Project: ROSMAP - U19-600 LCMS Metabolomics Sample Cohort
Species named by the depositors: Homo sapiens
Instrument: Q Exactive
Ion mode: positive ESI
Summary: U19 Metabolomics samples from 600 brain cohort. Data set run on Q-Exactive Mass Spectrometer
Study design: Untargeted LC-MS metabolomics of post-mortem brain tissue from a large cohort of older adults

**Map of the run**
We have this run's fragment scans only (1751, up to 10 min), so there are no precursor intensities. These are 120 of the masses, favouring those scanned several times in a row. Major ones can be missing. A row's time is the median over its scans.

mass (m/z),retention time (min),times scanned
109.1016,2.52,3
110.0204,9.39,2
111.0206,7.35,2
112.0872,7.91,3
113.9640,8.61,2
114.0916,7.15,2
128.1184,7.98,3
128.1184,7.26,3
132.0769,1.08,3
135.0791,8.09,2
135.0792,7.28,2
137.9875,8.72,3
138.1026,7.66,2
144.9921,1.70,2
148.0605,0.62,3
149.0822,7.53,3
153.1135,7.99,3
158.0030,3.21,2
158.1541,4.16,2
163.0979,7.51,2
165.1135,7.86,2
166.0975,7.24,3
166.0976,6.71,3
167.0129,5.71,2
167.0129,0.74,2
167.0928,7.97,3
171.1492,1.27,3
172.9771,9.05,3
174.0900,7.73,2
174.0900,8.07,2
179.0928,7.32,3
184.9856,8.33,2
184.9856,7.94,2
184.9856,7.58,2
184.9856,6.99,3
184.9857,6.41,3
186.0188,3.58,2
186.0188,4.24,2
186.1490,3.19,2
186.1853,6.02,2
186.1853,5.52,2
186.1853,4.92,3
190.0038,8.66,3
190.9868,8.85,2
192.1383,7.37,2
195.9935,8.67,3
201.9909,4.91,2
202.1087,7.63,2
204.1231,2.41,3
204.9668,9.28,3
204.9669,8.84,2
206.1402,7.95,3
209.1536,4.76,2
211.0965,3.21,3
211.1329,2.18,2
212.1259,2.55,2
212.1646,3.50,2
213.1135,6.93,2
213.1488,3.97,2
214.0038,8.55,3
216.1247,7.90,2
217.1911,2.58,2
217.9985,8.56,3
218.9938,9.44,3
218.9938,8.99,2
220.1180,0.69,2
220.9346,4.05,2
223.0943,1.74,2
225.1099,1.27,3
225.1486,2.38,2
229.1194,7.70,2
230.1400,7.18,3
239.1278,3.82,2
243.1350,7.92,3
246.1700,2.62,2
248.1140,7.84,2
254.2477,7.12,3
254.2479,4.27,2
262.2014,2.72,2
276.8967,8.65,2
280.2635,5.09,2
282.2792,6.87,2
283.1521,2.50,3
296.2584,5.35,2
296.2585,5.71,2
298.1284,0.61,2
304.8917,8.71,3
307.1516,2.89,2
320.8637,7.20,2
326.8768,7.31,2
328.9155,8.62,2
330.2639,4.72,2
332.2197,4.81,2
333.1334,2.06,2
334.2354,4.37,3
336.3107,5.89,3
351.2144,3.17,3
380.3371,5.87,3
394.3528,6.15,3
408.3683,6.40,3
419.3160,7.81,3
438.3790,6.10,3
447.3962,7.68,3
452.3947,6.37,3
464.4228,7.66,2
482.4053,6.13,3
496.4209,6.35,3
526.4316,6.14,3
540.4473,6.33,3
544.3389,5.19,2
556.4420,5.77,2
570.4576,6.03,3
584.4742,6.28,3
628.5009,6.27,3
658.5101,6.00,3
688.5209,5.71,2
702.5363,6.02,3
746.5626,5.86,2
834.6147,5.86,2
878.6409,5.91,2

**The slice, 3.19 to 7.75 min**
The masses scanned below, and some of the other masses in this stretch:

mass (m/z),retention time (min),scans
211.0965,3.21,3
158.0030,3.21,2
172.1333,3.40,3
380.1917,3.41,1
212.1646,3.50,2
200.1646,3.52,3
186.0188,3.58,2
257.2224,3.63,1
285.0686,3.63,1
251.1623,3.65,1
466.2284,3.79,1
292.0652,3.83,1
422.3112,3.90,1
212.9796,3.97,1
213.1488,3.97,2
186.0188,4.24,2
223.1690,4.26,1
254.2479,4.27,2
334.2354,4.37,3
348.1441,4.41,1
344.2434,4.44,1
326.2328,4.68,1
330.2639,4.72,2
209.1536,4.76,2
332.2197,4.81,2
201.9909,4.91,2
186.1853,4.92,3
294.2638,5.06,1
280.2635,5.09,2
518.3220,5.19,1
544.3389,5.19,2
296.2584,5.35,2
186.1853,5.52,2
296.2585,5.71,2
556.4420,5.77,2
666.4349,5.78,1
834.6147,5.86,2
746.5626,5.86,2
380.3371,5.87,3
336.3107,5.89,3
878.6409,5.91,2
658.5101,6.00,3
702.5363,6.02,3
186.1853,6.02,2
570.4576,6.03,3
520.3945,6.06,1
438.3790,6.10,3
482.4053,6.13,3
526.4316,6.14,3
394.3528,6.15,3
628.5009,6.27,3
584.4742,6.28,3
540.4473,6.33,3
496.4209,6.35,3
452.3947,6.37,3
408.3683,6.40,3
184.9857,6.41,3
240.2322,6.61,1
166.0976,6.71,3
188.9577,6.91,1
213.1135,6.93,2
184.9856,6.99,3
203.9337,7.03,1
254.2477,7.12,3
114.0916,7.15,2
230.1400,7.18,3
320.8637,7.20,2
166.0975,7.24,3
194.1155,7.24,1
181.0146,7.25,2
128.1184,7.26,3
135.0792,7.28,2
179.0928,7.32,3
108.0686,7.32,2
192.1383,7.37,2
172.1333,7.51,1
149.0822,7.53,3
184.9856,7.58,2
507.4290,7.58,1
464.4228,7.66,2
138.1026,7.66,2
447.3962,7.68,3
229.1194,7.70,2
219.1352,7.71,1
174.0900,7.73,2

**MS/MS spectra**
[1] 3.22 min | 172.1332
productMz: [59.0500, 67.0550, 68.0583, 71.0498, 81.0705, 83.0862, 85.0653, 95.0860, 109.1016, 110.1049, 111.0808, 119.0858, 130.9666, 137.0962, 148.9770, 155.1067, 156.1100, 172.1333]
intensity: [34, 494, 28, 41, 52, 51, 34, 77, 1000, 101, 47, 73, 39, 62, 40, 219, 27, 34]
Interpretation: Ion C9H18NO2+, likely [M+NH4]+ of C9H14O2; structure open.
Peaks:
67.0550 C5H7+
71.0498 C4H7O+
81.0705 C6H9+ (loss of C3H9NO2)
83.0862 C6H11+ (loss of C3H7NO2)
95.0860 C7H11+ (loss of C2H7NO2)
109.1016 C8H13+ (loss of CH5NO2)
111.0808 C7H11O+ (loss of C2H7NO)
119.0858 C9H11+ (loss of 2 H2O + NH3)
137.0962 C9H13O+ (loss of H2O + NH3)
155.1067 C9H15O2+ (loss of NH3)
172.1333 C9H18NO2+ (precursor)

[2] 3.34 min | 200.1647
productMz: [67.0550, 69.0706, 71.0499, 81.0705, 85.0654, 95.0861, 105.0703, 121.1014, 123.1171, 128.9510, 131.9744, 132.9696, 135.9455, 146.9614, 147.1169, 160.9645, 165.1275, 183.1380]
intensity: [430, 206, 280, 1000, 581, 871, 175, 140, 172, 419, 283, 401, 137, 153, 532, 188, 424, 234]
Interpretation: Ion formula C11H22NO2+; adduct and structure open.
Peaks:
67.0550 C5H7+
69.0706 C5H9+
71.0499 C4H7O+
81.0705 C6H9+
85.0654 C5H9O+
95.0861 C7H11+
105.0703 C8H9+
121.1014 C9H13+
123.1171 C9H15+ (loss of C2H7NO2)
147.1169 C11H15+ (loss of 2 H2O + NH3)
165.1275 C11H17O+ (loss of H2O + NH3)
183.1380 C11H19O2+ (loss of NH3)

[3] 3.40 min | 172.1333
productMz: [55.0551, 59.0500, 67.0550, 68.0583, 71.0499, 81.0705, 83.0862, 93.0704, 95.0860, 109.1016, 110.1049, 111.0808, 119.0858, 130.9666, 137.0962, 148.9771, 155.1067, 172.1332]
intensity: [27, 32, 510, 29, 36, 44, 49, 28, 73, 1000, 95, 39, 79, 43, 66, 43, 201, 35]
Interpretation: Ion C9H18NO2+, likely [M+NH4]+ of C9H14O2; structure open.
Peaks:
67.0550 C5H7+
81.0705 C6H9+ (loss of C3H9NO2)
83.0862 C6H11+ (loss of C3H7NO2)
95.0860 C7H11+ (loss of C2H7NO2)
109.1016 C8H13+ (loss of CH5NO2)
119.0858 C9H11+ (loss of 2 H2O + NH3)
137.0962 C9H13O+ (loss of H2O + NH3)
155.1067 C9H15O2+ (loss of NH3)
172.1332 C9H18NO2+ (precursor)

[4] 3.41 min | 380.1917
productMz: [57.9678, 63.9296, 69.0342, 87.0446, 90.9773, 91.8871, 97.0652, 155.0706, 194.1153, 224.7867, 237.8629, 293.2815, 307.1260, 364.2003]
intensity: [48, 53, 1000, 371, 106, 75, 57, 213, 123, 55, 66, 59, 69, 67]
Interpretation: Likely CC(O)CC(=O)OC(C)CC(=O)OC(C)CC(=O)OC(C)CC(=O)O (C16H26O9, [M+NH4]+). Likely class: Carboxylic acids and derivatives. A better scan would help confirm this.
Peaks:
69.0342 C4H5O+
87.0446 C4H7O2+
97.0652 C6H9O+
155.0706 C8H11O3+
Candidates for C16H26O9 [M+NH4]+, with the chance of each:
CC(O)CC(=O)OC(C)CC(=O)OC(C)CC(=O)OC(C)CC(=O)O 0.73
none of these 0.27

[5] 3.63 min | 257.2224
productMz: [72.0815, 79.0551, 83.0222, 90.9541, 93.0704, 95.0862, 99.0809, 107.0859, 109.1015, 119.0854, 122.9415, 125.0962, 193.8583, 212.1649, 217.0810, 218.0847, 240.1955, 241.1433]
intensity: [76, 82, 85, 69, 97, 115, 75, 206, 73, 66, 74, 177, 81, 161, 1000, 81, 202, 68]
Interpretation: Ion formula probably C14H29N2O2+. A better scan would help confirm this. Much of the strong signal is not assigned to this ion.

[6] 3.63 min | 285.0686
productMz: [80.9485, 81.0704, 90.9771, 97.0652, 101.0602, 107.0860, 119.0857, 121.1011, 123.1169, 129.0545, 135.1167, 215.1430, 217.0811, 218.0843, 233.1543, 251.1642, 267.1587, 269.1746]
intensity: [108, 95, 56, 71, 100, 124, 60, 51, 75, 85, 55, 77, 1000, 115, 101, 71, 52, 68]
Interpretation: Low-mass fragments fit 129.0545 C6H9O3+, 119.0857 C9H11+, 101.0602 C5H9O2+, 81.0704 C6H9+.

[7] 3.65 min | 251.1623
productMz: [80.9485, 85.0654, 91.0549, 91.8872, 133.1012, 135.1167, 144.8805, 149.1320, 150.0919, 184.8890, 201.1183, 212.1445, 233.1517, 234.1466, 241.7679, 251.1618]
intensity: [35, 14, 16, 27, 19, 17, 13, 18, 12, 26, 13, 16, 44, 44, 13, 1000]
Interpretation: Ion formula probably C13H24NaO3+. A better scan would help confirm this.

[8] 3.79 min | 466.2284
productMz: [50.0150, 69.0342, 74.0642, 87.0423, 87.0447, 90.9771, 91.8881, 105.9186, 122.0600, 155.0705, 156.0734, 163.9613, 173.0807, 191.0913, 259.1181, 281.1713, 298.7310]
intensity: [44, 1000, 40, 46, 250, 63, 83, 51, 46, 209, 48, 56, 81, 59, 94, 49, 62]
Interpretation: [M+NH4]+ of C20H32O11; best candidate, uncertain: CC(O)CC(=O)OC(C)CC(=O)OC(C)CC(=O)OC(C)CC(=O)OC(C)CC(=O)O. Likely class: Carboxylic acids and derivatives.
Peaks:
69.0342 C4H5O+
87.0447 C4H7O2+
155.0705 C8H11O3+
173.0807 C8H13O4+
191.0913 C8H15O5+
259.1181 C12H19O6+
Candidates for C20H32O11 [M+NH4]+, with the chance of each:
CC(O)CC(=O)OC(C)CC(=O)OC(C)CC(=O)OC(C)CC(=O)OC(C)CC(=O)O 0.63
none of these 0.37

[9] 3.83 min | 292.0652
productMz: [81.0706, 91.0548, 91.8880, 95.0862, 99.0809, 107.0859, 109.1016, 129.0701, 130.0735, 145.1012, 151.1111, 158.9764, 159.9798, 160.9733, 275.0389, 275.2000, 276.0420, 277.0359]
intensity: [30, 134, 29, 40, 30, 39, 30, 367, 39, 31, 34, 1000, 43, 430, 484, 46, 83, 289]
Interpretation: Ion formula C16H16Cl2N+; adduct and structure open. Likely class: Tetralins.
Peaks:
91.0548 C7H7+
129.0701 C10H9+
158.9764 C7H5Cl2+
275.0389 C16H13Cl2+ (loss of NH3)

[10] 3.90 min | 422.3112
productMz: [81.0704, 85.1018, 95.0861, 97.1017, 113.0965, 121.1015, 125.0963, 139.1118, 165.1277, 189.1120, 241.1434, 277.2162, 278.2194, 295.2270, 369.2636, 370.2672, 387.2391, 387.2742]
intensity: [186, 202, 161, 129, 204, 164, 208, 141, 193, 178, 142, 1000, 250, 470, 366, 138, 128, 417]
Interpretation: Ion C21H44NO7+, likely [M+NH4]+ of C21H40O7; structure open. Likely class: Fatty Acyls.
Peaks:
81.0704 C6H9+
85.1018 C6H13+
95.0861 C7H11+
97.1017 C7H13+
113.0965 C7H13O+
121.1015 C9H13+
125.0963 C8H13O+
139.1118 C9H15O+
165.1277 C11H17O+
189.1120 C9H17O4+
277.2162 C18H29O2+
295.2270 C18H31O3+
369.2636 C21H37O5+ (loss of 2 H2O + NH3)
387.2742 C21H39O6+ (loss of H2O + NH3)

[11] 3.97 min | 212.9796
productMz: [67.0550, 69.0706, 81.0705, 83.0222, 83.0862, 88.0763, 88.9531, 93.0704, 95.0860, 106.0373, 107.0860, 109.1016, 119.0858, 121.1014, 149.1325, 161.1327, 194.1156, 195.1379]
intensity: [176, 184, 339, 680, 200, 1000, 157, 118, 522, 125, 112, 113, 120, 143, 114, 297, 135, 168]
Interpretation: Not annotated.

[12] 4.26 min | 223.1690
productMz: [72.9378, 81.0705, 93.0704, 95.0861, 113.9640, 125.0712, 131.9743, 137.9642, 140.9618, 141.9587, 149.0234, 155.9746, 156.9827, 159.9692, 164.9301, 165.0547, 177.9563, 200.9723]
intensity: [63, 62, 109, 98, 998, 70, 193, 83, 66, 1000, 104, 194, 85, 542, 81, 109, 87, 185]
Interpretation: Ion C14H23O2+, likely [M+H]+ of C14H22O2; structure open. Much of the strong signal is not assigned to this ion.

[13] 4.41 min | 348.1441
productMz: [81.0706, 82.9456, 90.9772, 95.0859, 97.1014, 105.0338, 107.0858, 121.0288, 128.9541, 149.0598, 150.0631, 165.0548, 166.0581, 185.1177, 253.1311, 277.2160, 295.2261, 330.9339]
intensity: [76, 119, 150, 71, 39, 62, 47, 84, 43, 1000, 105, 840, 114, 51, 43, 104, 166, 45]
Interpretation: Ion formula probably C18H22NO6+. A better scan would help confirm this.
Peaks:
81.0706 C6H9+
95.0859 C7H11+
105.0338 C7H5O+
107.0858 C8H11+
121.0288 C7H5O2+
149.0598 C9H9O2+
165.0548 C9H9O3+
185.1177 C10H17O3+

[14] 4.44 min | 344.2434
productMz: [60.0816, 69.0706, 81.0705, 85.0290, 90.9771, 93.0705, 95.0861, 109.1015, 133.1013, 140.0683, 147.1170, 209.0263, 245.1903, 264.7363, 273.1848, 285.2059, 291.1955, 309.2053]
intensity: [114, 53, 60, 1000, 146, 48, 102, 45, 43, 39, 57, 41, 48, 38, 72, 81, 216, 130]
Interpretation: Level 3: CAR 11:1;O | C18H33NO5 | [M+H]+.
Peaks:
60.0816 C3H10N+
69.0706 C5H9+
81.0705 C6H9+
85.0290 C4H5O2+
93.0705 C7H9+
95.0861 C7H11+
109.1015 C8H13+
133.1013 C10H13+
147.1170 C11H15+
245.1903 C17H25O+
273.1848 C18H25O2+
285.2059 C16H29O4+ (loss of C2H5NO)
291.1955 C18H27O3+ (loss of 2 H2O + NH3)

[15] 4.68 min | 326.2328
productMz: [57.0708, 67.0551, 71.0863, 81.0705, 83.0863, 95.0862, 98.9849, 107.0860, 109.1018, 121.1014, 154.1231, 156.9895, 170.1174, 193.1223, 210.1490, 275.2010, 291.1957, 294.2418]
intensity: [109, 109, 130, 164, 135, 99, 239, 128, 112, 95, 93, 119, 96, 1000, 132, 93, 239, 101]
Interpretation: Ion C18H32NO4+, likely [M+NH4]+ of C18H28O4; structure open.
Peaks:
57.0708 C4H9+
67.0551 C5H7+
71.0863 C5H11+
81.0705 C6H9+
83.0863 C6H11+
95.0862 C7H11+
107.0860 C8H11+
109.1018 C8H13+
121.1014 C9H13+
154.1231 C9H16NO+
170.1174 C9H16NO2+
193.1223 C12H17O2+
210.1490 C12H20NO2+
291.1957 C18H27O3+ (loss of H2O + NH3)
Candidates for C18H28O4 [M+NH4]+, with the chance of each:
CCC(C)(C)C(=O)OC12CC3(C)CC(CC(C)(C3)C1)C(=O)O2 0.05
CCC(C)(C)C(=O)OC12CC3CC(C)(CC(C)(C1)OC3=O)C2 0.05
CCC(C)(C)C(=O)OC12CC3CC(C)(C1)CC(C)(C2)C(=O)O3 0.04
none of these 0.86

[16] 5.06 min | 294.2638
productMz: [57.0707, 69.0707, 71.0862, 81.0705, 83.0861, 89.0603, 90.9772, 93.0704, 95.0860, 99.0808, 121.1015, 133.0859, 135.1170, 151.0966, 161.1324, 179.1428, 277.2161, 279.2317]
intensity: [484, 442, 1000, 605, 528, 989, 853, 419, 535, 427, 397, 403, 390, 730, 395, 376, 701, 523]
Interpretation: Ion C15H36NO4+, likely [M+NH4]+ of C15H32O4; structure open.
Peaks:
57.0707 C4H9+
69.0707 C5H9+
71.0862 C5H11+
81.0705 C6H9+
83.0861 C6H11+
93.0704 C7H9+
95.0860 C7H11+
99.0808 C6H11O+
121.1015 C9H13+
135.1170 C10H15+
151.0966 C6H15O4+
161.1324 C12H17+
Candidates for C15H32O4 [M+NH4]+, with the chance of each:
2-[2-(2-nonoxyethoxy)ethoxy]ethanol, CCCCCCCCCOCCOCCOCCO 0.39
2-[2-[2-(7-methyloctoxy)ethoxy]ethoxy]ethanol, CC(C)CCCCCCOCCOCCOCCO 0.05
2-[2-[2-(6-methyloctoxy)ethoxy]ethoxy]ethanol, CCC(C)CCCCCOCCOCCOCCO 0.04
none of these 0.52

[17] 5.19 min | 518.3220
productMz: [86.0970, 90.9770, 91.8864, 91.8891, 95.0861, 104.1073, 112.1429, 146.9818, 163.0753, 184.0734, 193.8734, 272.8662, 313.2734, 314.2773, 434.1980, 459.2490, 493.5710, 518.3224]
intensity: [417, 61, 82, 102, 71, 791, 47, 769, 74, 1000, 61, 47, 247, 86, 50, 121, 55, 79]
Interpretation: Ion formula C24H50NNaO7P+; adduct and structure open. Likely class: Glycerophospholipids.
Peaks:
86.0970 C5H12N+
95.0861 C7H11+
104.1073 C5H14NO+
146.9818 C2H5NaO4P+
163.0753 C10H11O2+
459.2490 C21H41NaO7P+ (loss of C3H9N)
518.3224 C24H50NNaO7P+ (precursor)

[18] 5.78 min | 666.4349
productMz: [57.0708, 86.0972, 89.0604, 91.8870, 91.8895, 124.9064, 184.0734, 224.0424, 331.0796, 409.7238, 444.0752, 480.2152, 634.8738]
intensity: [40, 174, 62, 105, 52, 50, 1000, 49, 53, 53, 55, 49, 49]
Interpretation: Ion formula probably C33H65NO10P+.
Peaks:
86.0972 C5H12N+
89.0604 C4H9O2+
184.0734 C5H15NO4P+
331.0796 C10H20O10P+

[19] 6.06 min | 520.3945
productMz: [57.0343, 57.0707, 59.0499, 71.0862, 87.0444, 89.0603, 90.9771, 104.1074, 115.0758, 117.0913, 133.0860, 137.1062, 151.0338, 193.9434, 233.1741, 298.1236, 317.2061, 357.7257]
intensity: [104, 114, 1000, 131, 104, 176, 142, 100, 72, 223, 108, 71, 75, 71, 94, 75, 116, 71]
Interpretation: Low-mass fragments fit 133.0860 C6H13O3+, 117.0913 C6H13O2+, 115.0758 C6H11O2+, 104.1074 C5H14NO+, 89.0603 C4H9O2+, 87.0444 C4H7O2+, 71.0862 C5H11+. Commonly read as 89.0603 (polyethylene glycol unit), though other structures fit.

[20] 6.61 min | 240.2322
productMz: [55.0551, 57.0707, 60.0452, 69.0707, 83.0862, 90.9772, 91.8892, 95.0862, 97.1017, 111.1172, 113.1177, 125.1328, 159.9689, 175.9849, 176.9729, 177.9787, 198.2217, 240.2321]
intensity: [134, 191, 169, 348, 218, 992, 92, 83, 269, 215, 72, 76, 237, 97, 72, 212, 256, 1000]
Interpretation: Ion formula C15H30NO+; adduct and structure open.
Peaks:
55.0551 C4H7+
57.0707 C4H9+
60.0452 C2H6NO+
69.0707 C5H9+
83.0862 C6H11+
95.0862 C7H11+
97.1017 C7H13+
111.1172 C8H15+
125.1328 C9H17+
198.2217 C13H28N+ (loss of C2H2O)
240.2321 C15H30NO+ (precursor)

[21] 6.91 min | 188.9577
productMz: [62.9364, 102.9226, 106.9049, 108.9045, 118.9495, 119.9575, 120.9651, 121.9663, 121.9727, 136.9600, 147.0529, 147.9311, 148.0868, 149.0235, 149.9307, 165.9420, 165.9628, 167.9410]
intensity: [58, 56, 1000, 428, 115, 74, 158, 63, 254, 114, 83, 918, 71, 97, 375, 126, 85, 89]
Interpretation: Reads as inorganic or metal-containing ion.

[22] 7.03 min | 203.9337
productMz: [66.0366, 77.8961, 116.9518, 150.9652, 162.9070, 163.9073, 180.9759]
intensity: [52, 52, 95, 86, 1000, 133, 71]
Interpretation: Reads as inorganic or metal-containing ion.

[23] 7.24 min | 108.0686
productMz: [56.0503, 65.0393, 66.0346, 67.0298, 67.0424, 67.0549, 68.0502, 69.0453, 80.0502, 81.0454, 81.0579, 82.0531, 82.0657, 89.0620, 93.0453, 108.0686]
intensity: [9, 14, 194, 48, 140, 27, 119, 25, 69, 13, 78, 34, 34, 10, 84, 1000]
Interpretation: Mass differences fit HCN to 81.0579. Low-mass fragments fit 93.0453 C5H5N2+, 69.0453 C3H5N2+.

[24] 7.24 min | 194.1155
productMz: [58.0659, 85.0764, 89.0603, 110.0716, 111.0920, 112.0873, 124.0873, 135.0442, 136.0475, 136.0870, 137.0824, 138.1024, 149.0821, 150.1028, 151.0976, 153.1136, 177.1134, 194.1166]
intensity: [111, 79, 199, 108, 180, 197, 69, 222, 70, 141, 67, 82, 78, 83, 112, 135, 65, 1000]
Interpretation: Ion formula probably C9H17NNaO2+. Another ion of the same compound would help confirm this.
Peaks:
58.0659 C3H8N+
194.1166 C9H17NNaO2+ (precursor)

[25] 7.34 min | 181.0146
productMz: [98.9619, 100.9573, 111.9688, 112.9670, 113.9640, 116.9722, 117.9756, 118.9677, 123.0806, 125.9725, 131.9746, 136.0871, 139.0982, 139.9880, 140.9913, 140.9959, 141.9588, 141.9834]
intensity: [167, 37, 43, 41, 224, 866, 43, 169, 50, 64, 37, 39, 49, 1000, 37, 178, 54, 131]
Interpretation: Reads as inorganic or metal-containing ion.

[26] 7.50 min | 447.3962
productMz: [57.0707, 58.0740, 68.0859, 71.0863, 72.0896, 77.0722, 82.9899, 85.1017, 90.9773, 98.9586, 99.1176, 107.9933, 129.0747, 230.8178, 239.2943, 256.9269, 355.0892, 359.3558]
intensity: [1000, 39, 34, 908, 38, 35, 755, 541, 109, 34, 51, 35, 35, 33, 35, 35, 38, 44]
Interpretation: Ion C26H56O3P+, likely [M+H]+ of C26H55O3P; structure open.
Peaks:
57.0707 C4H9+
71.0863 C5H11+
82.9899 H4O3P+
85.1017 C6H13+
99.1176 C7H15+

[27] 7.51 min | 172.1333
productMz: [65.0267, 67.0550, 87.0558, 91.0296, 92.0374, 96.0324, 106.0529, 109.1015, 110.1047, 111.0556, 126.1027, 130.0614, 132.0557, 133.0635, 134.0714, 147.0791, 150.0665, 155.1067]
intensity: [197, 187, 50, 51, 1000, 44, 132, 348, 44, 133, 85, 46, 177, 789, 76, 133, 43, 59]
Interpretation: Ion C9H18NO2+, likely [M+NH4]+ of C9H14O2; structure open. Much of the strong signal is not assigned to this ion.

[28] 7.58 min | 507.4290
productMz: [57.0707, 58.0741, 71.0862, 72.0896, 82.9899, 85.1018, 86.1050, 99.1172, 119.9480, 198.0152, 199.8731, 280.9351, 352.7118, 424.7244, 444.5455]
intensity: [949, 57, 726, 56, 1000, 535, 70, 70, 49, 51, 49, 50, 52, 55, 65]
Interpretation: Low-mass fragments fit 99.1172 C7H15+, 85.1018 C6H13+.

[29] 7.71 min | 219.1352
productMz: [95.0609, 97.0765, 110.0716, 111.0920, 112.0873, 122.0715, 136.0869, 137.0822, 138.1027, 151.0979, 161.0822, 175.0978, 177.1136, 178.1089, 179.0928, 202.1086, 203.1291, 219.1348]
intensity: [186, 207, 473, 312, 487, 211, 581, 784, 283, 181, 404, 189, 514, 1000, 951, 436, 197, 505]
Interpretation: Ion formula C10H15N6+; adduct and structure open.
Peaks:
95.0609 C5H7N2+
97.0765 C5H9N2+
110.0716 C5H8N3+
111.0920 C6H11N2+
112.0873 C5H10N3+
122.0715 C6H8N3+ (loss of C4H7N3)
136.0869 C7H10N3+ (loss of C3H5N3)
137.0822 C6H9N4+ (loss of C4H6N2)
138.1027 C7H12N3+ (loss of C3H3N3)
151.0979 C7H11N4+ (loss of C3H4N2)
161.0822 C8H9N4+ (loss of C2H6N2)
175.0978 C9H11N4+ (loss of CH4N2)
178.1089 C8H12N5+ (loss of C2H3N)
202.1086 C10H12N5+ (loss of NH3)
219.1348 C10H15N6+ (precursor)

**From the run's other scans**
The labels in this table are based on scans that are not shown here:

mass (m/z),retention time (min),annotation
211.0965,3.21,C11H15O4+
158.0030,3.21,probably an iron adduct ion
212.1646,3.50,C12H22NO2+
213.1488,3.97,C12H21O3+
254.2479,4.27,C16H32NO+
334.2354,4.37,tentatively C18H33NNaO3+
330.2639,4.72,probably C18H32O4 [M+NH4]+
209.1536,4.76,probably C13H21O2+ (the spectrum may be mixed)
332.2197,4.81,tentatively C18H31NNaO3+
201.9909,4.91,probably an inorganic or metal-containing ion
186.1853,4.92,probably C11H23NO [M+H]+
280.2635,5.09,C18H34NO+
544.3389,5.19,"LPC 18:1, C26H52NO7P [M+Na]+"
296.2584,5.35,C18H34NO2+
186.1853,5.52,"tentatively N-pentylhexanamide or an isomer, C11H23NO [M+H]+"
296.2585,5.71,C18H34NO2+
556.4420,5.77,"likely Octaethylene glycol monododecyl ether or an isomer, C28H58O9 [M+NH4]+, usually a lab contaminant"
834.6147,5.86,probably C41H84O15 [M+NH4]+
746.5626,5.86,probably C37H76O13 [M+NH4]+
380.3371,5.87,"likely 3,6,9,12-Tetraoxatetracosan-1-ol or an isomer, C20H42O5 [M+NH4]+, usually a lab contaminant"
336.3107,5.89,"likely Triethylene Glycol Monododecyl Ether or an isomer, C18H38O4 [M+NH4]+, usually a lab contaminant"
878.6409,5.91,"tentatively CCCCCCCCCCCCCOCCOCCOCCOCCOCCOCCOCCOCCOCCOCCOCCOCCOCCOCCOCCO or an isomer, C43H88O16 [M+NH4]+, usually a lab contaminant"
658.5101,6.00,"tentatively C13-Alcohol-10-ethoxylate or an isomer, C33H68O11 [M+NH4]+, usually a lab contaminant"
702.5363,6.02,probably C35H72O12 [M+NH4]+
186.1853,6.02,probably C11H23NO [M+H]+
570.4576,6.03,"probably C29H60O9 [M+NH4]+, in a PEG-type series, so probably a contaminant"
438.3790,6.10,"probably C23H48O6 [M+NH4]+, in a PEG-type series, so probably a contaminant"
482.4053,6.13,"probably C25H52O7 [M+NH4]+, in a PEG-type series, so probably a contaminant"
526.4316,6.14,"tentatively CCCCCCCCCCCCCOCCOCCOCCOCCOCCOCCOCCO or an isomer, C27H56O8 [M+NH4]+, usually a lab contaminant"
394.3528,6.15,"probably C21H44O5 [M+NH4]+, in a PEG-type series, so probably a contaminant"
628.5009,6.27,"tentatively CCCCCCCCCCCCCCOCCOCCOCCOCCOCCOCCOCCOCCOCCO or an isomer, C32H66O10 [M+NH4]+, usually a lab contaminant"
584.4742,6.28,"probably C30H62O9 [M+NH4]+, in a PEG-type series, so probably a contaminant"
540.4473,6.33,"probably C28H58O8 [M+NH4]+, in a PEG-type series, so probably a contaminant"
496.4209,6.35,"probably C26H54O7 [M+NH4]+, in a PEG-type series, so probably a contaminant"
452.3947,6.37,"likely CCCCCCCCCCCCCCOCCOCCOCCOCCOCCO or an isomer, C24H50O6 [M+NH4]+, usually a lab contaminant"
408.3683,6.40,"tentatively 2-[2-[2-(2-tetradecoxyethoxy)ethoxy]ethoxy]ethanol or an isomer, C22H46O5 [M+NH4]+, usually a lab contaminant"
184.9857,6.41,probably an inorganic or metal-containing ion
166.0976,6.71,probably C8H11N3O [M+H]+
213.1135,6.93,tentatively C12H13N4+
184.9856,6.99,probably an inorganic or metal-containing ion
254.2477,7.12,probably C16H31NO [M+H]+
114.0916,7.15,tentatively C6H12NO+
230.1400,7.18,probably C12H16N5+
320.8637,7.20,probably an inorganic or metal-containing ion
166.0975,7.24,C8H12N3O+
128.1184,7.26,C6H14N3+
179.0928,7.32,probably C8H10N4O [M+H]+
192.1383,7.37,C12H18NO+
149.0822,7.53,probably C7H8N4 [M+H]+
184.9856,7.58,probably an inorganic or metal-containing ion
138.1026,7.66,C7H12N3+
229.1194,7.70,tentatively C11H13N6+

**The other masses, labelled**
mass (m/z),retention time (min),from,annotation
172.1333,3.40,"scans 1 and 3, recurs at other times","probably C9H14O2 [M+NH4]+ (perhaps background, or a peak's tail)"
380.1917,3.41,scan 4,"likely CC(O)CC(=O)OC(C)CC(=O)OC(C)CC(=O)OC(C)CC(=O)O, C16H26O9 [M+NH4]+"
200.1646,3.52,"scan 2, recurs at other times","C11H22NO2+ (perhaps background, or a peak's tail)"
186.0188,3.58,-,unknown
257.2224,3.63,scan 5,tentatively C14H29N2O2+ (the spectrum may be mixed)
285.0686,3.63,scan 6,unknown
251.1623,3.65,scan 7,tentatively C13H24NaO3+
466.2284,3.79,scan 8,"tentatively CC(O)CC(=O)OC(C)CC(=O)OC(C)CC(=O)OC(C)CC(=O)OC(C)CC(=O)O, C20H32O11 [M+NH4]+"
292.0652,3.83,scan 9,C16H16Cl2N+
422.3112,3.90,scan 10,probably C21H40O7 [M+NH4]+
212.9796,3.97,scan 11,unknown
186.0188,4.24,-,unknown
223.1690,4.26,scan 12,probably C14H22O2 [M+H]+ (the spectrum may be mixed)
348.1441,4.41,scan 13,tentatively C18H22NO6+
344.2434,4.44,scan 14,"CAR 11:1;O, C18H33NO5 [M+H]+"
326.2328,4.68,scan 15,probably C18H28O4 [M+NH4]+
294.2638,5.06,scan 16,probably C15H32O4 [M+NH4]+
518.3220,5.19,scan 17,C24H50NNaO7P+
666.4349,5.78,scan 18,tentatively C33H65NO10P+
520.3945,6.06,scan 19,unknown
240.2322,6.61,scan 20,C15H30NO+
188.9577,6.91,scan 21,probably an inorganic or metal-containing ion
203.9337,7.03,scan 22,probably an inorganic or metal-containing ion
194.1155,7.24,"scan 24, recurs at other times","tentatively C9H17NNaO2+ (perhaps background, or a peak's tail)"
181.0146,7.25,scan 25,probably an inorganic or metal-containing ion
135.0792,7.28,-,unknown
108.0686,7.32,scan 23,unknown
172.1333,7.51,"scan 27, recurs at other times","probably C9H14O2 [M+NH4]+ (the spectrum may be mixed) (perhaps background, or a peak's tail)"
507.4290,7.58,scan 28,unknown
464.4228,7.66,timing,probably [M+NH4]+ of the molecule that gives 447.3962 (C26H55O3P)
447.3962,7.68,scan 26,probably C26H55O3P [M+H]+
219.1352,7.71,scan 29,C10H15N6+
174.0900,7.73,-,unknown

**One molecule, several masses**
- At 7.68 min, 2 masses probably come from one molecule, C26H55O3P: 447.3962 [M+H]+ and 464.4228 [M+NH4]+.